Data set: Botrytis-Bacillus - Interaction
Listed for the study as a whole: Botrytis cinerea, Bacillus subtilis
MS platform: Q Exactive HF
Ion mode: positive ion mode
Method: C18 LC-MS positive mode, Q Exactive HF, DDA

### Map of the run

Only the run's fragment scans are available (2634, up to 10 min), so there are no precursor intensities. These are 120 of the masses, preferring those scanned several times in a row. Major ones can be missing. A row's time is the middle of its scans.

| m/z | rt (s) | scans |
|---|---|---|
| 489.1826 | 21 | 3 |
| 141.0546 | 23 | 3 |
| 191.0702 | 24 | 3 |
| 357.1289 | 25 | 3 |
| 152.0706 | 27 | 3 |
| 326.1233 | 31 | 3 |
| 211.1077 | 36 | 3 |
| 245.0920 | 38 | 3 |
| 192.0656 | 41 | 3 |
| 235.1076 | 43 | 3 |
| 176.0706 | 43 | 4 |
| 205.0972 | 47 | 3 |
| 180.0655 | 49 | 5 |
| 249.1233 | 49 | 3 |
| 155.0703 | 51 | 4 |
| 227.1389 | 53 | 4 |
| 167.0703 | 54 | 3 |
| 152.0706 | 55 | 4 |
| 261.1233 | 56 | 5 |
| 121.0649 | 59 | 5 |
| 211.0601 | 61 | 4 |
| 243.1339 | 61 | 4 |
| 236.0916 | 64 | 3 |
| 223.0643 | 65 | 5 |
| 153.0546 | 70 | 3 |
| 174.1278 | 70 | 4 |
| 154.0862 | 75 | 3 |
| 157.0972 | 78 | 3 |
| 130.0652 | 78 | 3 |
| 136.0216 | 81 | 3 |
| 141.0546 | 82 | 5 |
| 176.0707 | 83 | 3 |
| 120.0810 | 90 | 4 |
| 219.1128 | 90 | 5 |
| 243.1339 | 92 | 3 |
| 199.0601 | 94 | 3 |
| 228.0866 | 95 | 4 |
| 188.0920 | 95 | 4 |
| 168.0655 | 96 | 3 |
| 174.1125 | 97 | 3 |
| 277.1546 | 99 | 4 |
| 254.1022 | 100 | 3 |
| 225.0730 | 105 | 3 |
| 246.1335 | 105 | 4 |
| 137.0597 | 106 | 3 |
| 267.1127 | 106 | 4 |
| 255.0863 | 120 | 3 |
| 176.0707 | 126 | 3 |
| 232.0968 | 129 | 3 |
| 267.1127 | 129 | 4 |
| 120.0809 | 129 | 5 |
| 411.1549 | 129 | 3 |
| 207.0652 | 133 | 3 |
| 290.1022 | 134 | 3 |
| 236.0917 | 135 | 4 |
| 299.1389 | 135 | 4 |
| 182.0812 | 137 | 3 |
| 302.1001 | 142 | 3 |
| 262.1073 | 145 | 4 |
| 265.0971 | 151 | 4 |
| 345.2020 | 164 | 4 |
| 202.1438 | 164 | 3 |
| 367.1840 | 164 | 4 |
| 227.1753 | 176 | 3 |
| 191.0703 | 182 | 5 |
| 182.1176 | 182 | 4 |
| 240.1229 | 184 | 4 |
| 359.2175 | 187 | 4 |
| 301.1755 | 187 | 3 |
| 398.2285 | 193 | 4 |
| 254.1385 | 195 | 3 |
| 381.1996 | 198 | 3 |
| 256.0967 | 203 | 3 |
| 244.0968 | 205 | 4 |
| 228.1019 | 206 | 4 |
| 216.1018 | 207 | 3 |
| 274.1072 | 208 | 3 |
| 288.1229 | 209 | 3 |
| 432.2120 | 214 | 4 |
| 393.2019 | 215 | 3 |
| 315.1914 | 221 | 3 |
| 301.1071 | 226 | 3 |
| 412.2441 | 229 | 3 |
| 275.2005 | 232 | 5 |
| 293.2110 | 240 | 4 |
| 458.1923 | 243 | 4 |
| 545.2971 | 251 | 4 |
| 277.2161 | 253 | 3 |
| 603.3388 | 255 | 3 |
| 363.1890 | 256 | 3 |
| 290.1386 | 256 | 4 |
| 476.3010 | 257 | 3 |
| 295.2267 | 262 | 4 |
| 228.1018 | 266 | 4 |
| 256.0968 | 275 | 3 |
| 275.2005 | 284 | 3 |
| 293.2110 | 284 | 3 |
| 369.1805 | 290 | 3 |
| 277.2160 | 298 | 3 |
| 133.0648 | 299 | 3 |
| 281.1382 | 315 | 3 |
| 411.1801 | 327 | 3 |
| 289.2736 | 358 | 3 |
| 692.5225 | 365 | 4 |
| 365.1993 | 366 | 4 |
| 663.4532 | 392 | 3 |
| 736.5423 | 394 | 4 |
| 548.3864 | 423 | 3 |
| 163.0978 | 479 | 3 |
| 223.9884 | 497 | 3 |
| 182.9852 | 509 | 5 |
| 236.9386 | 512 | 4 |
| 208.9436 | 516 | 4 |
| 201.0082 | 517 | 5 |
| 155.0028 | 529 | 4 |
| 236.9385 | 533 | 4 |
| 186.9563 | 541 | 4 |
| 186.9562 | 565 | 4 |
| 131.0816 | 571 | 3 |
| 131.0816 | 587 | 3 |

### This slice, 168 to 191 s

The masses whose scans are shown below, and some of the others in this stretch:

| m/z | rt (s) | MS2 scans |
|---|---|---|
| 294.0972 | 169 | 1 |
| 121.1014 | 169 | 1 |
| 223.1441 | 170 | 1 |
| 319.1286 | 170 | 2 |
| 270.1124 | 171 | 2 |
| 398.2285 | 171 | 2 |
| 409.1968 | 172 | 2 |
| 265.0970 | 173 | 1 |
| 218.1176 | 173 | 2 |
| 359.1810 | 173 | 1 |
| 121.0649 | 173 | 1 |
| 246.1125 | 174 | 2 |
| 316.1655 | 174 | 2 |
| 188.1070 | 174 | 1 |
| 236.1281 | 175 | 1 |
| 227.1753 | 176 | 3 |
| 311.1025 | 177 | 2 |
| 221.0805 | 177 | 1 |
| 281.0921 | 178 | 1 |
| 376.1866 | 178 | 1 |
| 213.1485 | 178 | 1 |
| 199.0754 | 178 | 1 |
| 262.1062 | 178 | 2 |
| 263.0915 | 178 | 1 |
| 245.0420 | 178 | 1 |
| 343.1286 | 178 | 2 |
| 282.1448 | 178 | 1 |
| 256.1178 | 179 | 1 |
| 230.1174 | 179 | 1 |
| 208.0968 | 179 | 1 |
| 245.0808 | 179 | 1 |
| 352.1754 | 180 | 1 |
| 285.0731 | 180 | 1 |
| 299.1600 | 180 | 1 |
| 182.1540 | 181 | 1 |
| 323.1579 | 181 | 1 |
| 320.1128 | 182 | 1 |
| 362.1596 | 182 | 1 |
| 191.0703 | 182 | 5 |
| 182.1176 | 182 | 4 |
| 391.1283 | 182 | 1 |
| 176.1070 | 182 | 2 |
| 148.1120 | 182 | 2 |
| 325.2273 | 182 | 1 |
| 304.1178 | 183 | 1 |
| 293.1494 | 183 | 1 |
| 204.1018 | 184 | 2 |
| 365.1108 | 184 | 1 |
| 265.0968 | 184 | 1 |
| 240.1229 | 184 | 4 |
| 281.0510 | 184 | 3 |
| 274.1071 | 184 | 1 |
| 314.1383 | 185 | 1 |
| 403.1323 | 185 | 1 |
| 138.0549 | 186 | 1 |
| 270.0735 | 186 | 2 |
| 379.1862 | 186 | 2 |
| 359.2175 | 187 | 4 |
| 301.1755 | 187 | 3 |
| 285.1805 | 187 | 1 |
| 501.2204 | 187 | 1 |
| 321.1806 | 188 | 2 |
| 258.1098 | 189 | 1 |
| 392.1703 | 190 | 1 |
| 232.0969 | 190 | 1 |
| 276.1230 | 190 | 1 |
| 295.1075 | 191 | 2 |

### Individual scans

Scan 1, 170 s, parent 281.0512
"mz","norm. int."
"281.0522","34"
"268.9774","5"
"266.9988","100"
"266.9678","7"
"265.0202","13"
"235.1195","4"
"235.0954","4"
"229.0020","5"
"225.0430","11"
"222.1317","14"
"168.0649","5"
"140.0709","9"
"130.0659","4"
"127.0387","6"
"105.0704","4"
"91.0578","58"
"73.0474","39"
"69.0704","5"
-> Reads as siloxane background ion. (p = 0.95)

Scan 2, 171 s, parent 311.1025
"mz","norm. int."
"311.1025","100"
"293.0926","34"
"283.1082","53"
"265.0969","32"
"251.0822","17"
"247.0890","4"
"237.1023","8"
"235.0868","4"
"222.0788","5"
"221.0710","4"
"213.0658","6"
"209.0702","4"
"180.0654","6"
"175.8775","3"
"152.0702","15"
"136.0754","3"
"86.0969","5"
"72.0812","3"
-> Ion C17H15N2O4+, likely [M+H]+ of C17H14N2O4; structure open. (p = 0.85).
Peak assignments:
  m/z 311.1025 precursor
  m/z 293.0926 C17H13N2O3+ (H2O lost)
  m/z 283.1082 C16H15N2O3+ (CO lost)
  m/z 265.0969 C16H13N2O2+ (CH2O2 lost)
  m/z 251.0822 C15H11N2O2+ (C2H4O2 lost)
  m/z 237.1023 C15H13N2O+ (C2H2O3 lost)
  m/z 235.0868 C15H11N2O+ (C2H4O3 lost)
  m/z 221.0710 C14H9N2O+ (C3H6O3 lost)
  m/z 213.0658 C12H9N2O2+ (C5H6O2 lost)
  m/z 180.0654 C9H10NO3+
  m/z 152.0702 C8H10NO2+
  m/z 136.0754 C8H10NO+

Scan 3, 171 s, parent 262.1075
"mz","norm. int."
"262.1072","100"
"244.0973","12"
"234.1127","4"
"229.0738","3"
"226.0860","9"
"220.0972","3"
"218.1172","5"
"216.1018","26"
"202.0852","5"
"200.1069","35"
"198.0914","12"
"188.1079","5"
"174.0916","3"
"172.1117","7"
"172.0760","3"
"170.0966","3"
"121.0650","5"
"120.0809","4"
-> Ion C14H16NO4+, likely [M+H]+ of C14H15NO4; structure open. (p = 0.84).
Peak assignments:
  m/z 262.1072 precursor
  m/z 244.0973 C14H14NO3+ (H2O lost)
  m/z 234.1127 C13H16NO3+ (CO lost)
  m/z 226.0860 C14H12NO2+ (2 H2O lost)
  m/z 220.0972 C12H14NO3+ (C2H2O lost)
  m/z 218.1172 C13H16NO2+ (CO2 lost)
  m/z 216.1018 C13H14NO2+ (CH2O2 lost)
  m/z 200.1069 C13H14NO+ (CH2O3 lost)
  m/z 198.0914 C13H12NO+ (CH2O2 + H2O lost)
  m/z 188.1079 C12H14NO+ (C2H2O3 lost)
  m/z 174.0916 C11H12NO+ (C3H4O3 lost)
  m/z 172.1117 C12H14N+ (C2H2O4 lost)
  m/z 172.0760 C11H10NO+ (C3H6O3 lost)
  m/z 170.0966 C12H12N+ (C2H4O4 lost)
  m/z 121.0650 C8H9O+
  m/z 120.0809 C8H10N+

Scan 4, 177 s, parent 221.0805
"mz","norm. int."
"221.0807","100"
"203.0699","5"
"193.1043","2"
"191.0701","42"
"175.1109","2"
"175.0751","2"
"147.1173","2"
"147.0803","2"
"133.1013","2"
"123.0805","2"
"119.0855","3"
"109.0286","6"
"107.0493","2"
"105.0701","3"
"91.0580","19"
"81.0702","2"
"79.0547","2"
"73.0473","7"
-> Ion formula probably C12H13O4+. (p = 0.63).
Peak assignments:
  m/z 221.0807 precursor
  m/z 203.0699 C12H11O3+ (H2O lost)
  m/z 191.0701 C11H11O3+ (CH2O lost)
  m/z 175.0751 C11H11O2+ (CH2O2 lost)
  m/z 147.0803 C10H11O+ (C2H2O3 lost)
  m/z 133.1013 C10H13+ (C2O4 lost)
  m/z 123.0805 C8H11O+ (C4H2O3 lost)
  m/z 119.0855 C9H11+
  m/z 109.0286 C6H5O2+
  m/z 107.0493 C7H7O+
  m/z 105.0701 C8H9+
  m/z 81.0702 C6H9+
  m/z 79.0547 C6H7+

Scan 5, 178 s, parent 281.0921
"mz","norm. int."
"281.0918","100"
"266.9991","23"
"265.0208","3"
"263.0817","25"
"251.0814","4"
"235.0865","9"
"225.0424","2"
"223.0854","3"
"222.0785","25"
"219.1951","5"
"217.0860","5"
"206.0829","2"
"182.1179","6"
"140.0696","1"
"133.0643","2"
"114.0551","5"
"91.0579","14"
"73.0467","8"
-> Reads as metal adduct ion. (p = 0.76)

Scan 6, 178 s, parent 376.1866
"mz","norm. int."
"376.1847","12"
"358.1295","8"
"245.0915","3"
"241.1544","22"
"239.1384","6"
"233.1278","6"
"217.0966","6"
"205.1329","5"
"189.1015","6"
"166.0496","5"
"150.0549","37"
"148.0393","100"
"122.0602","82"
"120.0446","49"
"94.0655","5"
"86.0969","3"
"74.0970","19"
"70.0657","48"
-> Ion C19H26N3O5+, likely [M+H]+ of C19H25N3O5; structure open. (p = 0.74).
Peak assignments:
  m/z 376.1847 precursor
  m/z 241.1544 C12H21N2O3+
  m/z 166.0496 C8H8NO3+
  m/z 150.0549 C8H8NO2+
  m/z 148.0393 C8H6NO2+
  m/z 122.0602 C7H8NO+
  m/z 120.0446 C7H6NO+
  m/z 94.0655 C6H8N+
  m/z 74.0970 C4H12N+
  m/z 70.0657 C4H8N+

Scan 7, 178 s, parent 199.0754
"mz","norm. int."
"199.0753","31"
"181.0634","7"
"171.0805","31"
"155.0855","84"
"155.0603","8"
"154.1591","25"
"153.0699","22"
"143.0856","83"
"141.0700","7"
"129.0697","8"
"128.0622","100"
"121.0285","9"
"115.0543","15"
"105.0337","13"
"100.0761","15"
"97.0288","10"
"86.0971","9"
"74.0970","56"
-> Ion formula probably C13H11O2+. (p = 0.89).
Peak assignments:
  m/z 199.0753 precursor
  m/z 171.0805 C12H11O+ (CO lost)
  m/z 155.0855 C12H11+ (CO2 lost)
  m/z 153.0699 C12H9+ (CH2O2 lost)
  m/z 143.0856 C11H11+ (C2O2 lost)
  m/z 141.0700 C11H9+ (C2H2O2 lost)
  m/z 129.0697 C10H9+ (C3H2O2 lost)
  m/z 128.0622 C10H8+•
  m/z 121.0285 C7H5O2+ (C6H6 lost)
  m/z 115.0543 C9H7+ (C4H4O2 lost)
  m/z 105.0337 C7H5O+ (C6H6O lost)
  m/z 97.0288 C5H5O2+

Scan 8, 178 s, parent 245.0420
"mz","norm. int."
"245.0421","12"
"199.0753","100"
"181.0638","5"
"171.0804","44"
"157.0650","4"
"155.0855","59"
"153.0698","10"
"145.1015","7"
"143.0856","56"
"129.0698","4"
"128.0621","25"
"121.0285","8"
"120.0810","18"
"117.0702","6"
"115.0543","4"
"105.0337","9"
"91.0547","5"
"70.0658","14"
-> Small ions: 117.0702 C9H9+.

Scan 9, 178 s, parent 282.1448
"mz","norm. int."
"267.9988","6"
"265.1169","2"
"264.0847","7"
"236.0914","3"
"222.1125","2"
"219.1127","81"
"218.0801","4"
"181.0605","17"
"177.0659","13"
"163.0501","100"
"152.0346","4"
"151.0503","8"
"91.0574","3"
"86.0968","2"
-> Ion C13H20N3O4+, likely [M+H]+ of C13H19N3O4; structure open. (p = 0.76).
Peak assignments:
  m/z 219.1127 C12H15N2O2+ (CH5NO2 lost)
  m/z 181.0605 C8H9N2O3+
  m/z 177.0659 C9H9N2O2+
  m/z 163.0501 C8H7N2O2+
  m/z 151.0503 C7H7N2O2+

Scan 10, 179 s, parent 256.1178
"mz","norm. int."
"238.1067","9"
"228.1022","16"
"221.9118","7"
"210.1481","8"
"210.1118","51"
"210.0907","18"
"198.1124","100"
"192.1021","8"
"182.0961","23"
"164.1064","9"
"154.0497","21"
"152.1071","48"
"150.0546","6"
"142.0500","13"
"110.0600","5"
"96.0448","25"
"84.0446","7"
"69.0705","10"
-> Mass differences fit CH2O2 to 210.1118. Small ions: 152.1071 C9H14NO+, 142.0500 C6H8NO3+, 110.0600 C6H8NO+, 96.0448 C5H6NO+, 84.0446 C4H6NO+.

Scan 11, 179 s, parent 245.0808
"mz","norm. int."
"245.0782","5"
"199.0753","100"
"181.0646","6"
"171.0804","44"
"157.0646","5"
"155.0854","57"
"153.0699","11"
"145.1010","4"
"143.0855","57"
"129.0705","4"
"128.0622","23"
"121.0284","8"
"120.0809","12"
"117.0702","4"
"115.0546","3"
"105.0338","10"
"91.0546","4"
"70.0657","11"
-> Mass differences fit CH2O2 to 199.0753, C2H2O3 to 171.0804. Small ions: 155.0854 C12H11+, 143.0855 C11H11+, 121.0284 C7H5O2+, 70.0657 C4H8N+.

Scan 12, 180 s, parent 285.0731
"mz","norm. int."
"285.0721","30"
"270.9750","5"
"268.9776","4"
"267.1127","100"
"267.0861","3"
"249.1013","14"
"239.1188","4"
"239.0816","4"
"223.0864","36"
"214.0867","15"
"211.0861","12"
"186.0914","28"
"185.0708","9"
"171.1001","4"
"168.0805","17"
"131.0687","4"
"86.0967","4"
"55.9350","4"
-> Composition C14H14NaO5+; not identified further. Another ion of the same compound would help confirm this. Some main peaks are unassigned, so the spectrum may be mixed.

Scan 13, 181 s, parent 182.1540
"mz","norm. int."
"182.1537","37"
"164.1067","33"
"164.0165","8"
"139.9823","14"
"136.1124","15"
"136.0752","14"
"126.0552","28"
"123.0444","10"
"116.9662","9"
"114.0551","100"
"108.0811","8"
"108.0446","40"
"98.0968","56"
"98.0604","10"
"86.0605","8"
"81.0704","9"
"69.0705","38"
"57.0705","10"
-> Ion formula probably C11H20NO+. Possibly formed in the source. Some main peaks are unassigned, so the spectrum may be mixed.

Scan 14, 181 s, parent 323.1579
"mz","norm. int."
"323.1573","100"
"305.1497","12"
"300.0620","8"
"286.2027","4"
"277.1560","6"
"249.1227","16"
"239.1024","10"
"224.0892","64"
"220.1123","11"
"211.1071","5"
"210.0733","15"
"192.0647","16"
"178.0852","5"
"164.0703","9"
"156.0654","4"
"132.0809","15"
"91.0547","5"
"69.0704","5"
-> Ion formula probably C14H24N2NaO5+. (p = 0.56).
Peak assignments:
  m/z 323.1573 precursor
  m/z 239.1024 C11H15N2O4+
  m/z 224.0892 C9H15NNaO4+ (C5H9NO lost)
  m/z 210.0733 C8H13NNaO4+
  m/z 178.0852 C8H13NNaO2+
  m/z 164.0703 C9H10NO2+
  m/z 156.0654 C7H10NO3+
  m/z 132.0809 C9H10N+
  m/z 91.0547 C7H7+
  m/z 69.0704 C5H9+

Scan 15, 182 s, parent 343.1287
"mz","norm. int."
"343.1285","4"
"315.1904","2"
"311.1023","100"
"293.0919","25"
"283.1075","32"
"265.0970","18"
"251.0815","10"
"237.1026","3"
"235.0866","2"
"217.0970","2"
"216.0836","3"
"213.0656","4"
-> Ion C18H19N2O5+, likely [M+H]+ of C18H18N2O5; structure open.

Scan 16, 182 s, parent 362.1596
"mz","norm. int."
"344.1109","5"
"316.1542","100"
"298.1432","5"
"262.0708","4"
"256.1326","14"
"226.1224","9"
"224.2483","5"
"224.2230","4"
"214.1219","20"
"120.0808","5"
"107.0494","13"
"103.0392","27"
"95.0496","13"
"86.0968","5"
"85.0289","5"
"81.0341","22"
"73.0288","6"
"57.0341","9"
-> Ion C19H24NO6+, likely [M+H]+ of C19H23NO6; structure open. (p = 0.88).
Peak assignments:
  m/z 316.1542 C18H22NO4+ (CH2O2 lost)
  m/z 226.1224 C15H16NO+
  m/z 120.0808 C8H10N+
  m/z 107.0494 C7H7O+
  m/z 103.0392 C4H7O3+
  m/z 95.0496 C6H7O+
  m/z 86.0968 C5H12N+
  m/z 85.0289 C4H5O2+
  m/z 81.0341 C5H5O+
  m/z 73.0288 C3H5O2+
  m/z 57.0341 C3H5O+

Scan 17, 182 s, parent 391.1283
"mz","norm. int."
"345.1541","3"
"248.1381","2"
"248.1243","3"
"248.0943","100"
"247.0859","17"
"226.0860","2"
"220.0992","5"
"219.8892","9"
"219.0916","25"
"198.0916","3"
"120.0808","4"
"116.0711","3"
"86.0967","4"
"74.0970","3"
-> Tentative formulas, best first: C14H23N4O7S+, score 0.15.

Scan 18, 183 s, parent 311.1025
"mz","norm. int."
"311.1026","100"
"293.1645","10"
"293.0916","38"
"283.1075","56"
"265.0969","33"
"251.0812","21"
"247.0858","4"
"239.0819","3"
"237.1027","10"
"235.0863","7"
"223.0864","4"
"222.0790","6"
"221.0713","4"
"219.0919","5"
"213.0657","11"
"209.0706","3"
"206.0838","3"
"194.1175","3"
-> Ion C17H15N2O4+, likely [M+H]+ of C17H14N2O4; structure open. (p = 0.85).
Peak assignments:
  m/z 311.1026 precursor
  m/z 283.1075 C16H15N2O3+ (CO lost)
  m/z 265.0969 C16H13N2O2+ (CH2O2 lost)
  m/z 251.0812 C15H11N2O2+ (C2H4O2 lost)
  m/z 239.0819 C14H11N2O2+ (C3H4O2 lost)
  m/z 237.1027 C15H13N2O+ (C2H2O3 lost)
  m/z 235.0863 C15H11N2O+ (C2H4O3 lost)
  m/z 223.0864 C14H11N2O+ (C3H4O3 lost)
  m/z 222.0790 C14H10N2O+•
  m/z 221.0713 C14H9N2O+ (C3H6O3 lost)
  m/z 219.0919 C15H11N2+ (C2H4O4 lost)
  m/z 213.0657 C12H9N2O2+ (C5H6O2 lost)
  m/z 209.0706 C13H9N2O+

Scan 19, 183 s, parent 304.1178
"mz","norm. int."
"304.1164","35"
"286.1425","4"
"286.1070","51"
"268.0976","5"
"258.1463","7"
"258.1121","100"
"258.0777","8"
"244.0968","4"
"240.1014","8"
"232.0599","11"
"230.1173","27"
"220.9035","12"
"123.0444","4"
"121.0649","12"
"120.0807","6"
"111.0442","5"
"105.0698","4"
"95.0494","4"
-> Ion C16H18NO5+, likely [M+H]+ of C16H17NO5; structure open.

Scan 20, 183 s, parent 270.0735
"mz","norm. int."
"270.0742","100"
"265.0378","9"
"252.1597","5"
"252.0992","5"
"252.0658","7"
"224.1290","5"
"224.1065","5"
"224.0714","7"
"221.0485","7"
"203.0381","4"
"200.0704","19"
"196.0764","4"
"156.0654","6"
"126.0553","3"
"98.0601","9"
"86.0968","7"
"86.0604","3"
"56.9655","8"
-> Ion formula probably C13H13NNaO4+. Another ion of the same compound would help confirm this.

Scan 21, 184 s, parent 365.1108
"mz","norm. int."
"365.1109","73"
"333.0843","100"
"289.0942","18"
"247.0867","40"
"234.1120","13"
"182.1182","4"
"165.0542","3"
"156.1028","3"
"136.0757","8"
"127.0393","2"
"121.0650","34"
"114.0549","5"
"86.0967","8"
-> Ion formula probably C18H18N2NaO5+. Another ion of the same compound would help confirm this.

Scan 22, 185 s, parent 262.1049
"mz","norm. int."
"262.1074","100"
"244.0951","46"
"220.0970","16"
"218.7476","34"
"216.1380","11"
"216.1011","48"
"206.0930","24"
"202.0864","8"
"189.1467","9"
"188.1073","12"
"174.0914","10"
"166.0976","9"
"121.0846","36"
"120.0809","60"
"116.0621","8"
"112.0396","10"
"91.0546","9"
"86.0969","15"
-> Mass differences fit H2O to 244.0951, CH2O2 to 216.1011. Small ions: 166.0976 C8H12N3O+, 120.0809 C8H10N+, 112.0396 C5H6NO2+, 91.0546 C7H7+, 86.0969 C5H12N+. Often a marker: 120.0809 (phenylalanine immonium), 91.0546 (benzyl or tropylium), 86.0969 (leucine or isoleucine immonium); isomers are possible.

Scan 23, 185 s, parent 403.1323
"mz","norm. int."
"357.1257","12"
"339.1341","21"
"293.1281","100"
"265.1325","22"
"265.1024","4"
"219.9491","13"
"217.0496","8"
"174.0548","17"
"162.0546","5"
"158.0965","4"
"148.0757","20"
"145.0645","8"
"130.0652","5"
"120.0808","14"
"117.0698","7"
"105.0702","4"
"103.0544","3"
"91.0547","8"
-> Small ions: 148.0757 C9H10NO+, 120.0808 C8H10N+, 117.0698 C9H9+, 91.0547 C7H7+.

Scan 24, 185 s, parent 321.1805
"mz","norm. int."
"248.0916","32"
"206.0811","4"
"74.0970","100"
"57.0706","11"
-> Ion C17H25N2O4+, likely [M+H]+ of C17H24N2O4; structure open. (p = 0.84).
Peak assignments:
  m/z 248.0916 C13H14NO4+ (C4H11N lost)
  m/z 206.0811 C11H12NO3+
  m/z 74.0970 C4H12N+
  m/z 57.0706 C4H9+

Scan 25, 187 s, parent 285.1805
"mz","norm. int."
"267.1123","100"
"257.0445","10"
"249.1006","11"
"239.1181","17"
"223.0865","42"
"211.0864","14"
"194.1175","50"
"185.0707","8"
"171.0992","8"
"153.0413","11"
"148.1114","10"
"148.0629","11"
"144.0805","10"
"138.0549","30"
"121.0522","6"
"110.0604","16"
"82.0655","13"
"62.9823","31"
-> Mass differences fit C3H9NO2 to 194.1175. Small ions: 138.0549 C7H8NO2+, 110.0604 C6H8NO+, 82.0655 C5H8N+.

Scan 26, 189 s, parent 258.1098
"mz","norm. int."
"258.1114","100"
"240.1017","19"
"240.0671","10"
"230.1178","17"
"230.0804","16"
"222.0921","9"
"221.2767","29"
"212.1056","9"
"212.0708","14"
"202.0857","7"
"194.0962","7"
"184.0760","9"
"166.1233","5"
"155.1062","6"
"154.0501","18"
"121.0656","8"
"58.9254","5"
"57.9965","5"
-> Mass differences fit C2H4 to 230.0804, CH2O2 to 212.1056. Small ions: 166.1233 C10H16NO+, 154.0501 C7H8NO3+.

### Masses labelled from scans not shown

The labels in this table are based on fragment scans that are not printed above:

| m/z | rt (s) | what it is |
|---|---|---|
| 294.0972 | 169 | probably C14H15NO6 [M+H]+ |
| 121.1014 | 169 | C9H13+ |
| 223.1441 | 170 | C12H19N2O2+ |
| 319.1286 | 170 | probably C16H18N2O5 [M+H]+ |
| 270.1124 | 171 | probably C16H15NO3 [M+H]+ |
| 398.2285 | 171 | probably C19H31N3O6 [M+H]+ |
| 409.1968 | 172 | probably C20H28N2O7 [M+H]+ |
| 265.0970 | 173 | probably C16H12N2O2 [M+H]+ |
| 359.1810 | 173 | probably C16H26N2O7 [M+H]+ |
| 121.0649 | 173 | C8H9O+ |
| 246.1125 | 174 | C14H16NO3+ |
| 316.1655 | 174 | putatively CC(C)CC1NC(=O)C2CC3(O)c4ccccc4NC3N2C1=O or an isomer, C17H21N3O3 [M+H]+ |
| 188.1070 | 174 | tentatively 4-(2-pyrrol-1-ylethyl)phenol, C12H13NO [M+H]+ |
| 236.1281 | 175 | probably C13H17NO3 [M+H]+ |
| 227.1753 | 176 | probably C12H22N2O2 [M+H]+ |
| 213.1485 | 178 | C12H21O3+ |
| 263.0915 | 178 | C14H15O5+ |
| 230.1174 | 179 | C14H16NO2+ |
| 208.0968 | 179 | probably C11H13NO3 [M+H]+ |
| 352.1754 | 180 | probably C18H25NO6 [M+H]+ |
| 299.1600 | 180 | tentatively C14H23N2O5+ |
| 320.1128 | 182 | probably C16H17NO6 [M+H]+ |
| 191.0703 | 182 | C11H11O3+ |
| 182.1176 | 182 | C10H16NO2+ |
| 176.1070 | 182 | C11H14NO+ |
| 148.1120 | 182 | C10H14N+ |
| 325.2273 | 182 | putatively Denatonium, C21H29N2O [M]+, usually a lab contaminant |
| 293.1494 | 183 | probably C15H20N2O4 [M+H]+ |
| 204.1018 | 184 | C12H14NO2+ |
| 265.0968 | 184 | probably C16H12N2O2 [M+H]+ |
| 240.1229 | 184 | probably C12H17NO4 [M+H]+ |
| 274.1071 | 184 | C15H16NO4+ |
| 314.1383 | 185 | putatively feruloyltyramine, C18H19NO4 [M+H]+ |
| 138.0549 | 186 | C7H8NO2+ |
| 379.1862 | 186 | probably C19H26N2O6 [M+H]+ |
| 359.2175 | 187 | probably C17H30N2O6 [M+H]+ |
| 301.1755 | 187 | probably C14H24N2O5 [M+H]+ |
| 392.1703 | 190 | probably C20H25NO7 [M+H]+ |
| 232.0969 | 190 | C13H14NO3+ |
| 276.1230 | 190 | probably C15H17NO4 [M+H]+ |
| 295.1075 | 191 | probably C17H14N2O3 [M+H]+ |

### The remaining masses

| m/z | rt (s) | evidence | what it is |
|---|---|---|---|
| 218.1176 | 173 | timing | probably [M+H-H2O]+ of the molecule that gives 236.1281 (C13H17NO3) |
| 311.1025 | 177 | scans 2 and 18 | probably C17H14N2O4 [M+H]+ |
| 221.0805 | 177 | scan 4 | tentatively C12H13O4+ |
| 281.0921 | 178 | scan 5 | probably a metal adduct ion |
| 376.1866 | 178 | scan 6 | probably C19H25N3O5 [M+H]+ |
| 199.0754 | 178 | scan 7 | tentatively C13H11O2+ |
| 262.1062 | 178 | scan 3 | probably C14H15NO4 [M+H]+ |
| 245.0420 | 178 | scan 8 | not assigned |
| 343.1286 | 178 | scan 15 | probably C18H18N2O5 [M+H]+ |
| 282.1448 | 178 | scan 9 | probably C13H19N3O4 [M+H]+ |
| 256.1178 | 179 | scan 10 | not assigned |
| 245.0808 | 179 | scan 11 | not assigned |
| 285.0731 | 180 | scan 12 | probably C14H14NaO5+ (the spectrum may be mixed) |
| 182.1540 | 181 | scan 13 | tentatively C11H20NO+ (the spectrum may be mixed) |
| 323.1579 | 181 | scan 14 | tentatively C14H24N2NaO5+ |
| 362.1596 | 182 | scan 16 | probably C19H23NO6 [M+H]+ |
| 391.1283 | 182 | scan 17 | not assigned |
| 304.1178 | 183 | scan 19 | probably C16H17NO5 [M+H]+ |
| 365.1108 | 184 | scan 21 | tentatively C18H18N2NaO5+ |
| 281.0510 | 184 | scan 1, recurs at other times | probably a siloxane background ion (perhaps background, or a peak's tail) |
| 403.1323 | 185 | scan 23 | not assigned |
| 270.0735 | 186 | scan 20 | tentatively C13H13NNaO4+ |
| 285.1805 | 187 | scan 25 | not assigned |
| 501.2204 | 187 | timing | probably [2M+Na]+ of the molecule that gives 240.1229 (C12H17NO4) |
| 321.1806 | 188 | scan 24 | probably C17H24N2O4 [M+H]+ |
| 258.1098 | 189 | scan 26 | not assigned |

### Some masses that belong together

- At 175 s, 2 masses probably come from one molecule, C13H17NO3: 236.1281 [M+H]+ and 218.1176 [M+H-H2O]+.
- At 184 s, 2 masses probably come from one molecule, C12H17NO4: 240.1229 [M+H]+ and 501.2204 [2M+Na]+.